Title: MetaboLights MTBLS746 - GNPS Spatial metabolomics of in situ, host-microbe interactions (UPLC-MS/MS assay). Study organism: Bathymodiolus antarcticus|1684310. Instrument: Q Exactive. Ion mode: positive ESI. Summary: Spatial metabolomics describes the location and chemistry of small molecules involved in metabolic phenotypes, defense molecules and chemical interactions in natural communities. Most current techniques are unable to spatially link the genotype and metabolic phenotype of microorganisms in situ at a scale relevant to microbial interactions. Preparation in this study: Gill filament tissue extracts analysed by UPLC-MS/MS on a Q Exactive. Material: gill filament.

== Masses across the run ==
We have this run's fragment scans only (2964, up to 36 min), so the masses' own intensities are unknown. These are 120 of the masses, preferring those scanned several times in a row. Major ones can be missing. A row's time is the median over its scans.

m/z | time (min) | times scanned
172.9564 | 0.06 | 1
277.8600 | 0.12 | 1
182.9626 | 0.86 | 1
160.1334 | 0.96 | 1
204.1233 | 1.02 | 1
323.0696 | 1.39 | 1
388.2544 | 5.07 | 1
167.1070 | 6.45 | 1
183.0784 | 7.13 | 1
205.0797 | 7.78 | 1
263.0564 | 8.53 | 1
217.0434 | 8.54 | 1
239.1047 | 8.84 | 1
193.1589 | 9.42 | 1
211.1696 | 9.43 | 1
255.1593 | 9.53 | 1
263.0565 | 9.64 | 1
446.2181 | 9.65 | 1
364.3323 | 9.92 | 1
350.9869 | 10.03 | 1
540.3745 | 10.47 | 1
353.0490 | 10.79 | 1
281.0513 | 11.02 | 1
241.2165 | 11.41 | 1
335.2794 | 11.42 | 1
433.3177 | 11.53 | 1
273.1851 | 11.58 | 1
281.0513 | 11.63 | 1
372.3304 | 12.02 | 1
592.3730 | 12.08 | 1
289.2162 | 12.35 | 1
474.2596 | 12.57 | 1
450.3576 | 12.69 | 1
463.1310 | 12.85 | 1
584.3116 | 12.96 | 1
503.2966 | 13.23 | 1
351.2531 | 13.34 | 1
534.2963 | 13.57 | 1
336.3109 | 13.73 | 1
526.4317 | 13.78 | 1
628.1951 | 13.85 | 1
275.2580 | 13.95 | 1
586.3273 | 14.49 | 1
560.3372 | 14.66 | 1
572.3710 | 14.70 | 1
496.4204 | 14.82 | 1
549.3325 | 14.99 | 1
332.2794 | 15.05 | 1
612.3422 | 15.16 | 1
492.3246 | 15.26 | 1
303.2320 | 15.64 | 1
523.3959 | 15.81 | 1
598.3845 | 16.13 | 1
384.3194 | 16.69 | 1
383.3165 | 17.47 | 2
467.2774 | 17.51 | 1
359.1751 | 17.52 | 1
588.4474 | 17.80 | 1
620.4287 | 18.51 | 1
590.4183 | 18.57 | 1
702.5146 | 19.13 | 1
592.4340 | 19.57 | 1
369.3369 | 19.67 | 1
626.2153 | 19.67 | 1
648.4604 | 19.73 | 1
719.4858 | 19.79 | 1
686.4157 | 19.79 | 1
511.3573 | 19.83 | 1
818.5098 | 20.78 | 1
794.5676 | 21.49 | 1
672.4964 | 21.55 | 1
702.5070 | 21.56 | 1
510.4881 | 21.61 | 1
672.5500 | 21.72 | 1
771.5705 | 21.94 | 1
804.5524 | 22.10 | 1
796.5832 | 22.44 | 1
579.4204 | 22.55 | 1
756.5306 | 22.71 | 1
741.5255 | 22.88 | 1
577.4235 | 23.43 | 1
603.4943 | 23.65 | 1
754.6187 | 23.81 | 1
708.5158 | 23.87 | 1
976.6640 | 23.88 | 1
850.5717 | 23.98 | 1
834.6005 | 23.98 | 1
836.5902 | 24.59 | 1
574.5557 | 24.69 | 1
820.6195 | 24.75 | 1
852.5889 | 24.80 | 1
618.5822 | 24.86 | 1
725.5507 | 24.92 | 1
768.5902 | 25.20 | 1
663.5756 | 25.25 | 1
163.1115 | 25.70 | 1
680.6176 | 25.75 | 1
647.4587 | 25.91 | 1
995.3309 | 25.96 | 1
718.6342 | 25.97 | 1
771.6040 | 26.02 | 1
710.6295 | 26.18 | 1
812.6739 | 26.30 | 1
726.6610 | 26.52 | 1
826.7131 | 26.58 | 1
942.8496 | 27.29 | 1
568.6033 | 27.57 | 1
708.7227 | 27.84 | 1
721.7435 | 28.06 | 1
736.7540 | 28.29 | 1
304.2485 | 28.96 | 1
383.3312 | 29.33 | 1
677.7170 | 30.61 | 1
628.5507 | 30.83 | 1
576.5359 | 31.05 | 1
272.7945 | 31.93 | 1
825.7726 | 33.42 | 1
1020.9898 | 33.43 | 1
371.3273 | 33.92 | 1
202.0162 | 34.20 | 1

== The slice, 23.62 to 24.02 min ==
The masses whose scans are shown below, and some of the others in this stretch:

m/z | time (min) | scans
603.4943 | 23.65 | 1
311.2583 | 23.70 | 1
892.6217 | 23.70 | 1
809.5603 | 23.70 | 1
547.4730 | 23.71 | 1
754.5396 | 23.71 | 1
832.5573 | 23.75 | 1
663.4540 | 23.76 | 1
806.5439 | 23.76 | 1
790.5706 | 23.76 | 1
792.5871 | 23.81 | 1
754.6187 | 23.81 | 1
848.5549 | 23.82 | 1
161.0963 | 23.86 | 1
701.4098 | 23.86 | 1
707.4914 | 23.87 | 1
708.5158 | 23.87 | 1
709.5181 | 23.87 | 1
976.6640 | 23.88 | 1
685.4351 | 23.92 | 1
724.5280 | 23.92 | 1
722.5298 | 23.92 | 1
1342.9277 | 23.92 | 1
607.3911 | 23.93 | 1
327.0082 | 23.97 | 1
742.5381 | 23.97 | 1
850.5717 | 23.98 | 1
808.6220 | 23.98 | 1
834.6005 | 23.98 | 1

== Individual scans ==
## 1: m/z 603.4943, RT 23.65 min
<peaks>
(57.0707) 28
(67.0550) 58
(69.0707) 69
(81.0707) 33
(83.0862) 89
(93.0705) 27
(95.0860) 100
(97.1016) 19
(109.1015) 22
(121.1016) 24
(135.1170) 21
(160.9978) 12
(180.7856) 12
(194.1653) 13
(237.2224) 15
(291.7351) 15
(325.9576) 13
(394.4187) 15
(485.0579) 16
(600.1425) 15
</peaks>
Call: Ion formula probably C36H68NaO5+.
Fragment ions:
  m/z 237.2224 C16H29O+
  m/z 135.1170 C10H15+
  m/z 121.1016 C9H13+
  m/z 109.1015 C8H13+
  m/z 97.1016 C7H13+
  m/z 95.0860 C7H11+
  m/z 93.0705 C7H9+
  m/z 83.0862 C6H11+
  m/z 81.0707 C6H9+
  m/z 69.0707 C5H9+
  m/z 67.0550 C5H7+
  m/z 57.0707 C4H9+

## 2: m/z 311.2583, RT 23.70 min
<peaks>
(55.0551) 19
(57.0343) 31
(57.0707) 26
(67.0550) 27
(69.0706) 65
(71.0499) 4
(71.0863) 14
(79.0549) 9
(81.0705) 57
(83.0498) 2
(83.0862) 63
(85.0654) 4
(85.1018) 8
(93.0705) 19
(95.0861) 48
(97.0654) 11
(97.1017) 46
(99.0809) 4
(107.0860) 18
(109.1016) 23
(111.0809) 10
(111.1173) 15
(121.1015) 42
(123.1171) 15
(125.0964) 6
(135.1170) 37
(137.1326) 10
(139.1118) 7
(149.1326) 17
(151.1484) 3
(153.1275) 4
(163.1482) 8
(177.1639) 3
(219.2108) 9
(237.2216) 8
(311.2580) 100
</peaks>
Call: Ion formula C19H35O3+; adduct and structure open. (p = 1.00). Likely class: Glycerolipids.
Fragment ions:
  m/z 311.2580 C19H35O3+ (precursor)
  m/z 237.2216 C16H29O+
  m/z 219.2108 C16H27+
  m/z 177.1639 C13H21+
  m/z 163.1482 C12H19+
  m/z 153.1275 C10H17O+
  m/z 151.1484 C11H19+
  m/z 149.1326 C11H17+
  m/z 139.1118 C9H15O+
  m/z 137.1326 C10H17+
  m/z 135.1170 C10H15+
  m/z 125.0964 C8H13O+
  m/z 123.1171 C9H15+
  m/z 121.1015 C9H13+
  m/z 111.1173 C8H15+
  m/z 111.0809 C7H11O+
  m/z 109.1016 C8H13+
  m/z 107.0860 C8H11+
  m/z 99.0809 C6H11O+
  m/z 97.1017 C7H13+
  m/z 97.0654 C6H9O+
  m/z 95.0861 C7H11+
  m/z 93.0705 C7H9+
  m/z 85.1018 C6H13+
  m/z 85.0654 C5H9O+
  m/z 83.0862 C6H11+
  m/z 81.0705 C6H9+
  m/z 79.0549 C6H7+
  m/z 71.0863 C5H11+
  m/z 71.0499 C4H7O+
  m/z 69.0706 C5H9+
  m/z 67.0550 C5H7+
  m/z 57.0707 C4H9+
  m/z 57.0343 C3H5O+
  m/z 55.0551 C4H7+

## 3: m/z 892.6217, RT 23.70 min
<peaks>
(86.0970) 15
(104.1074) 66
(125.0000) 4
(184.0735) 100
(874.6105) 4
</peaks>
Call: Low-mass fragments fit 104.1074 C5H14NO+, 86.0970 C5H12N+.

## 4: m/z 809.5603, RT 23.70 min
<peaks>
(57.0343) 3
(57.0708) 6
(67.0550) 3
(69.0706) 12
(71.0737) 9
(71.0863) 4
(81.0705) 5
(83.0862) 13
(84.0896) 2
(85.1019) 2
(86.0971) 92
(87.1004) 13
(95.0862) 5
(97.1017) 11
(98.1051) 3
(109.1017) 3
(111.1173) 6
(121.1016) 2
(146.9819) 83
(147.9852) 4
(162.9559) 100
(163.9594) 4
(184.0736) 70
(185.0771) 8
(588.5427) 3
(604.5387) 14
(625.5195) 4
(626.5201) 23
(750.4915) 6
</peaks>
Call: Low-mass fragments fit 111.1173 C8H15+, 97.1017 C7H13+, 86.0971 C5H12N+, 83.0862 C6H11+, 81.0705 C6H9+, 69.0706 C5H9+.

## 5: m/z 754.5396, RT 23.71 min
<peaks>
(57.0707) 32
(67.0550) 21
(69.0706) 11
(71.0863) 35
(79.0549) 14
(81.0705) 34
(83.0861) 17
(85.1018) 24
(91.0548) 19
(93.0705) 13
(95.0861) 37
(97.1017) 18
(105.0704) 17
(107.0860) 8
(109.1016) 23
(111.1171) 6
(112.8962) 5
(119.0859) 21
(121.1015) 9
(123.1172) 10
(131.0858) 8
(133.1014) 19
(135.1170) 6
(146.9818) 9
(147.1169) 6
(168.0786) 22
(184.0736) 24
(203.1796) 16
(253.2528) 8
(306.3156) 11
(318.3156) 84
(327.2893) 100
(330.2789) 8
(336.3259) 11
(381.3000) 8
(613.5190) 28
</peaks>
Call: Ion formula C42H77NO8P+; adduct and structure open. (p = 0.98). Likely class: Glycerophospholipids.
Fragment ions:
  m/z 381.3000 C23H41O4+
  m/z 253.2528 C17H33O+
  m/z 203.1796 C15H23+
  m/z 184.0736 C5H15NO4P+
  m/z 168.0786 C5H15NO3P+
  m/z 147.1169 C11H15+
  m/z 135.1170 C10H15+
  m/z 133.1014 C10H13+
  m/z 131.0858 C10H11+
  m/z 123.1172 C9H15+
  m/z 121.1015 C9H13+
  m/z 119.0859 C9H11+
  m/z 111.1171 C8H15+
  m/z 109.1016 C8H13+
  m/z 107.0860 C8H11+
  m/z 105.0704 C8H9+
  m/z 97.1017 C7H13+
  m/z 95.0861 C7H11+
  m/z 93.0705 C7H9+
  m/z 91.0548 C7H7+
  m/z 85.1018 C6H13+
  m/z 83.0861 C6H11+
  m/z 81.0705 C6H9+
  m/z 79.0549 C6H7+
  m/z 71.0863 C5H11+
  m/z 69.0706 C5H9+
  m/z 67.0550 C5H7+
  m/z 57.0707 C4H9+

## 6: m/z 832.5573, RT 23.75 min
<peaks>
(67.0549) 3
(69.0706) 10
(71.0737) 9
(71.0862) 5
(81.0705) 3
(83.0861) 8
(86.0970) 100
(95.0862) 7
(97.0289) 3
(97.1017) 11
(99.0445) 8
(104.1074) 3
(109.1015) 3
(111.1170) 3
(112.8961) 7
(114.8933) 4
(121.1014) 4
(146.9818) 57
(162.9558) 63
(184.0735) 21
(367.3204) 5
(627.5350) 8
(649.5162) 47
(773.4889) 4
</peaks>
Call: Low-mass fragments fit 99.0445 C5H7O2+, 97.1017 C7H13+, 95.0862 C7H11+, 86.0970 C5H12N+, 83.0861 C6H11+, 71.0862 C5H11+, 69.0706 C5H9+.

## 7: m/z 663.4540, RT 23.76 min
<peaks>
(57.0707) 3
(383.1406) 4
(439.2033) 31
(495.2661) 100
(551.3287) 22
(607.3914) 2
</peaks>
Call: Putatively Tris(2,4-di-tert-butylphenyl)phosphate (C42H63O4P, [M+H]+): CC(C)(C)c1ccc(OP(=O)(Oc2ccc(C(C)(C)C)cc2C(C)(C)C)Oc2ccc(C(C)(C)C)cc2C(C)(C)C)c(C(C)(C)C)c1.
Fragment ions:
  m/z 607.3914 C38H56O4P+
  m/z 551.3287 C34H48O4P+
  m/z 495.2661 C30H40O4P+

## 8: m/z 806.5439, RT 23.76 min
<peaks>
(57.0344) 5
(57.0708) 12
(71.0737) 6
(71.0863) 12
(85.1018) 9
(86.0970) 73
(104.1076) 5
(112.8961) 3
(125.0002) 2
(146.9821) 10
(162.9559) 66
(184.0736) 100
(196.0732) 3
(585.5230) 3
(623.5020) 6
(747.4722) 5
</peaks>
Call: Low-mass fragments fit 104.1076 C5H14NO+, 86.0970 C5H12N+, 85.1018 C6H13+, 71.0863 C5H11+.

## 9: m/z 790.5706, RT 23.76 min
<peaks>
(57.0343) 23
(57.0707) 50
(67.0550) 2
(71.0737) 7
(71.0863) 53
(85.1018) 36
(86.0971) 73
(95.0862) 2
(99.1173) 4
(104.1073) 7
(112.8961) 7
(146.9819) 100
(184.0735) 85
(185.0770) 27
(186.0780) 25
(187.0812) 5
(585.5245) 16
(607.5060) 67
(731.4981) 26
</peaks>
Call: Tentatively the lipid PC O-36:4 (C44H82NO7P, [M+Na]+). (p = 0.54).
Fragment ions:
  m/z 146.9819 C2H5NaO4P+
  m/z 104.1073 C5H14NO+
  m/z 99.1173 C7H15+
  m/z 86.0971 C5H12N+
  m/z 85.1018 C6H13+
  m/z 71.0863 C5H11+
  m/z 57.0707 C4H9+
  m/z 57.0343 C3H5O+

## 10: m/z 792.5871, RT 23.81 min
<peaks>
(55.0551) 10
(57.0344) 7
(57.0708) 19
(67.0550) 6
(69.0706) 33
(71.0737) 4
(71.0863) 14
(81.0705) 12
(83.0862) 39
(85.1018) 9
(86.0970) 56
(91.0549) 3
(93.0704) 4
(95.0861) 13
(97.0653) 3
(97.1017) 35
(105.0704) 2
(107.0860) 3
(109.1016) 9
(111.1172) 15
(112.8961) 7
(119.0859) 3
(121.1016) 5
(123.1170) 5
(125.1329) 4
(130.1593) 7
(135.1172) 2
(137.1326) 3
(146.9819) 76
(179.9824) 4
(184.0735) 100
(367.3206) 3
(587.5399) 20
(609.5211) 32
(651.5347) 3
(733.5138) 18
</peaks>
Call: Likely the lipid PC O-38:6 (C46H82NO7P, [M+H]+). (p = 0.88).
Fragment ions:
  m/z 184.0735 C5H15NO4P+
  m/z 130.1593 C8H20N+
  m/z 123.1170 C9H15+
  m/z 121.1016 C9H13+
  m/z 111.1172 C8H15+
  m/z 109.1016 C8H13+
  m/z 97.1017 C7H13+
  m/z 95.0861 C7H11+
  m/z 93.0704 C7H9+
  m/z 86.0970 C5H12N+
  m/z 85.1018 C6H13+
  m/z 83.0862 C6H11+
  m/z 81.0705 C6H9+
  m/z 71.0863 C5H11+
  m/z 69.0706 C5H9+
  m/z 67.0550 C5H7+
  m/z 57.0708 C4H9+
  m/z 57.0344 C3H5O+
  m/z 55.0551 C4H7+

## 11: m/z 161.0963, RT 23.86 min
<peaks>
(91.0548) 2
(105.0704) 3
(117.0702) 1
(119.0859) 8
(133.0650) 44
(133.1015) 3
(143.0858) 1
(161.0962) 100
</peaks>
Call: Ion formula C11H13O+; adduct and structure open. (p = 1.00).
Fragment ions:
  m/z 161.0962 C11H13O+ (precursor)
  m/z 133.1015 C10H13+
  m/z 133.0650 C9H9O+
  m/z 119.0859 C9H11+
  m/z 105.0704 C8H9+
  m/z 91.0548 C7H7+

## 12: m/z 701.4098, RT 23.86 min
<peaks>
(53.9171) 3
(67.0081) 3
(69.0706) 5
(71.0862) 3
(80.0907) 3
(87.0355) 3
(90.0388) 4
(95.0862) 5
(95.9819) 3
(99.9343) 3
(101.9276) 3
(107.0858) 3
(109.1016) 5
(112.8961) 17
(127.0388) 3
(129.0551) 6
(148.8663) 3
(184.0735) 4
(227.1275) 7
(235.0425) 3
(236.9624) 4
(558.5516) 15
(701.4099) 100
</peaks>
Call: Low-mass fragments fit 129.0551 C6H9O3+, 109.1016 C8H13+, 107.0858 C8H11+, 95.0862 C7H11+, 71.0862 C5H11+, 69.0706 C5H9+.

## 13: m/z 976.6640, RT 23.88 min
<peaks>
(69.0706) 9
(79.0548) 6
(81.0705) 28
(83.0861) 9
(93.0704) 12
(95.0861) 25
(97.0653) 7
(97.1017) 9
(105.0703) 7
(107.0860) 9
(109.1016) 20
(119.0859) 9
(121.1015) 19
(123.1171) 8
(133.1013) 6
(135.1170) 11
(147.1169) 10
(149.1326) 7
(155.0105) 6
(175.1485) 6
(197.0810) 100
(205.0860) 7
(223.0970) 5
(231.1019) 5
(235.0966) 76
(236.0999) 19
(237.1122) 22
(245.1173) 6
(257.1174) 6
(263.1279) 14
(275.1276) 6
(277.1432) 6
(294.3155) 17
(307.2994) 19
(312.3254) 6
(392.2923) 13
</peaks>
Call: Low-mass fragments fit 149.1326 C11H17+, 147.1169 C11H15+, 135.1170 C10H15+, 133.1013 C10H13+, 123.1171 C9H15+, 121.1015 C9H13+, 119.0859 C9H11+, 109.1016 C8H13+, 107.0860 C8H11+, 105.0703 C8H9+, 97.1017 C7H13+, 97.0653 C6H9O+, 95.0861 C7H11+, 93.0704 C7H9+, 83.0861 C6H11+, 81.0705 C6H9+, 79.0548 C6H7+, 69.0706 C5H9+.

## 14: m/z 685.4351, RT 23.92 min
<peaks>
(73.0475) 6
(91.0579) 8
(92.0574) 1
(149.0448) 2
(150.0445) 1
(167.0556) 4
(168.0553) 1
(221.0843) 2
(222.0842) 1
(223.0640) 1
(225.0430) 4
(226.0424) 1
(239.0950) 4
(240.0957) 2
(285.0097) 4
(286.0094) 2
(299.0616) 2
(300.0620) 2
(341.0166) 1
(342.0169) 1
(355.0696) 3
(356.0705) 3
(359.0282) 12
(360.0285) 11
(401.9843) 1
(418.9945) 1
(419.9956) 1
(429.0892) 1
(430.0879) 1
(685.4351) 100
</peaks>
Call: Ion formula probably C42H63NaO4P+. This ion alone may not settle the call.

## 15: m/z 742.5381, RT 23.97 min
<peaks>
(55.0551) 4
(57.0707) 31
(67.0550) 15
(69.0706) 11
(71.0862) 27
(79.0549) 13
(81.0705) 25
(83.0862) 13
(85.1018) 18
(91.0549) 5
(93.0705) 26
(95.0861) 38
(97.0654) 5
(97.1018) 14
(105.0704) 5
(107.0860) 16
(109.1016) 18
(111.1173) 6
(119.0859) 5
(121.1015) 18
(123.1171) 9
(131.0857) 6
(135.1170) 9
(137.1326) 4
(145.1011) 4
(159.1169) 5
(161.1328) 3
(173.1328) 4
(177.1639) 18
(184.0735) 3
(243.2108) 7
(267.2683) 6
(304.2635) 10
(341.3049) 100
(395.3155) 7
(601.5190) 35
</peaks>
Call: [M+H]+ of PE 36:3, C41H76NO8P (rule-based lipid annotation).
Fragment ions:
  m/z 267.2683 C18H35O+
  m/z 243.2108 C18H27+
  m/z 177.1639 C13H21+
  m/z 173.1328 C13H17+
  m/z 159.1169 C12H15+
  m/z 145.1011 C11H13+
  m/z 137.1326 C10H17+
  m/z 135.1170 C10H15+
  m/z 131.0857 C10H11+
  m/z 123.1171 C9H15+
  m/z 121.1015 C9H13+
  m/z 119.0859 C9H11+
  m/z 111.1173 C8H15+
  m/z 109.1016 C8H13+
  m/z 107.0860 C8H11+
  m/z 105.0704 C8H9+
  m/z 97.1018 C7H13+
  m/z 97.0654 C6H9O+
  m/z 95.0861 C7H11+
  m/z 93.0705 C7H9+
  m/z 91.0549 C7H7+
  m/z 85.1018 C6H13+
  m/z 83.0862 C6H11+
  m/z 81.0705 C6H9+
  m/z 79.0549 C6H7+
  m/z 71.0862 C5H11+
  m/z 69.0706 C5H9+
  m/z 67.0550 C5H7+
  m/z 57.0707 C4H9+

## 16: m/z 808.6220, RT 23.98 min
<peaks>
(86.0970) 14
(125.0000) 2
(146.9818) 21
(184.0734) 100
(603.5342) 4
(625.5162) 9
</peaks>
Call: Ion formula probably C47H87NO7P+.
Fragment ions:
  m/z 184.0734 C5H15NO4P+
  m/z 86.0970 C5H12N+

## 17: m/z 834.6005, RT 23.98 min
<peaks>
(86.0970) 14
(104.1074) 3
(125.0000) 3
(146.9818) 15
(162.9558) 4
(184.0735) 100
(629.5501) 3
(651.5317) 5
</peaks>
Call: Lipid PC 40:6 (C48H84NO8P, [M+H]+); chains and positions are not fixed. (p = 0.97).
Fragment ions:
  m/z 184.0735 C5H15NO4P+
  m/z 86.0970 C5H12N+

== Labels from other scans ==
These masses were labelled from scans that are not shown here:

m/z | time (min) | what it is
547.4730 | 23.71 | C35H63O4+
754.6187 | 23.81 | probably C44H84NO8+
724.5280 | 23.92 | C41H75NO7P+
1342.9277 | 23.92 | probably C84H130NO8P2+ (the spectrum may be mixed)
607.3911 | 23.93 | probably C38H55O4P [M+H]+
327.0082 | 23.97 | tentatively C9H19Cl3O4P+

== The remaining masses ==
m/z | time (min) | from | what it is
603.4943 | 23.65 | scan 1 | tentatively C36H68NaO5+
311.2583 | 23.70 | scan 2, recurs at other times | C19H35O3+ (perhaps background, or a peak's tail)
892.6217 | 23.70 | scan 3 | unlabelled
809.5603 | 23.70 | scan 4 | unlabelled
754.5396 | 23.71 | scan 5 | C42H77NO8P+
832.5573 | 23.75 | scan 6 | unlabelled
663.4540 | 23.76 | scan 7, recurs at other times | putatively Tris(2,4-di-tert-butylphenyl)phosphate, C42H63O4P [M+H]+, usually a lab contaminant (perhaps background, or a peak's tail)
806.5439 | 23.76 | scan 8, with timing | probably [M+K]+ of the molecule that gives 790.5706 (tentatively PC O-36:4)
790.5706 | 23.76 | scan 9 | tentatively PC O-36:4, C44H82NO7P [M+Na]+
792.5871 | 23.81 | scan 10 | likely PC O-38:6, C46H82NO7P [M+H]+
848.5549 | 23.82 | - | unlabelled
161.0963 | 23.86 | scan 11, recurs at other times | C11H13O+ (perhaps background, or a peak's tail)
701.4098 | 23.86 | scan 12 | unlabelled
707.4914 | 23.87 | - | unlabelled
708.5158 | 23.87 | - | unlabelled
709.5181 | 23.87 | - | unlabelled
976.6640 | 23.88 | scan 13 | unlabelled
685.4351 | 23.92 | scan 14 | tentatively C42H63NaO4P+
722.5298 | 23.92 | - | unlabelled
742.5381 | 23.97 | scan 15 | PE 36:3, C41H76NO8P [M+H]+
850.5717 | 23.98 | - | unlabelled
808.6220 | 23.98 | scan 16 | tentatively C47H87NO7P+
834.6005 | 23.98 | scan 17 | PC 40:6, C48H84NO8P [M+H]+

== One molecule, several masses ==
- At 23.76 min, 2 masses probably come from one molecule, tentatively PC O-36:4 (C44H82NO7P): 790.5706 [M+Na]+ and 806.5439 [M+K]+.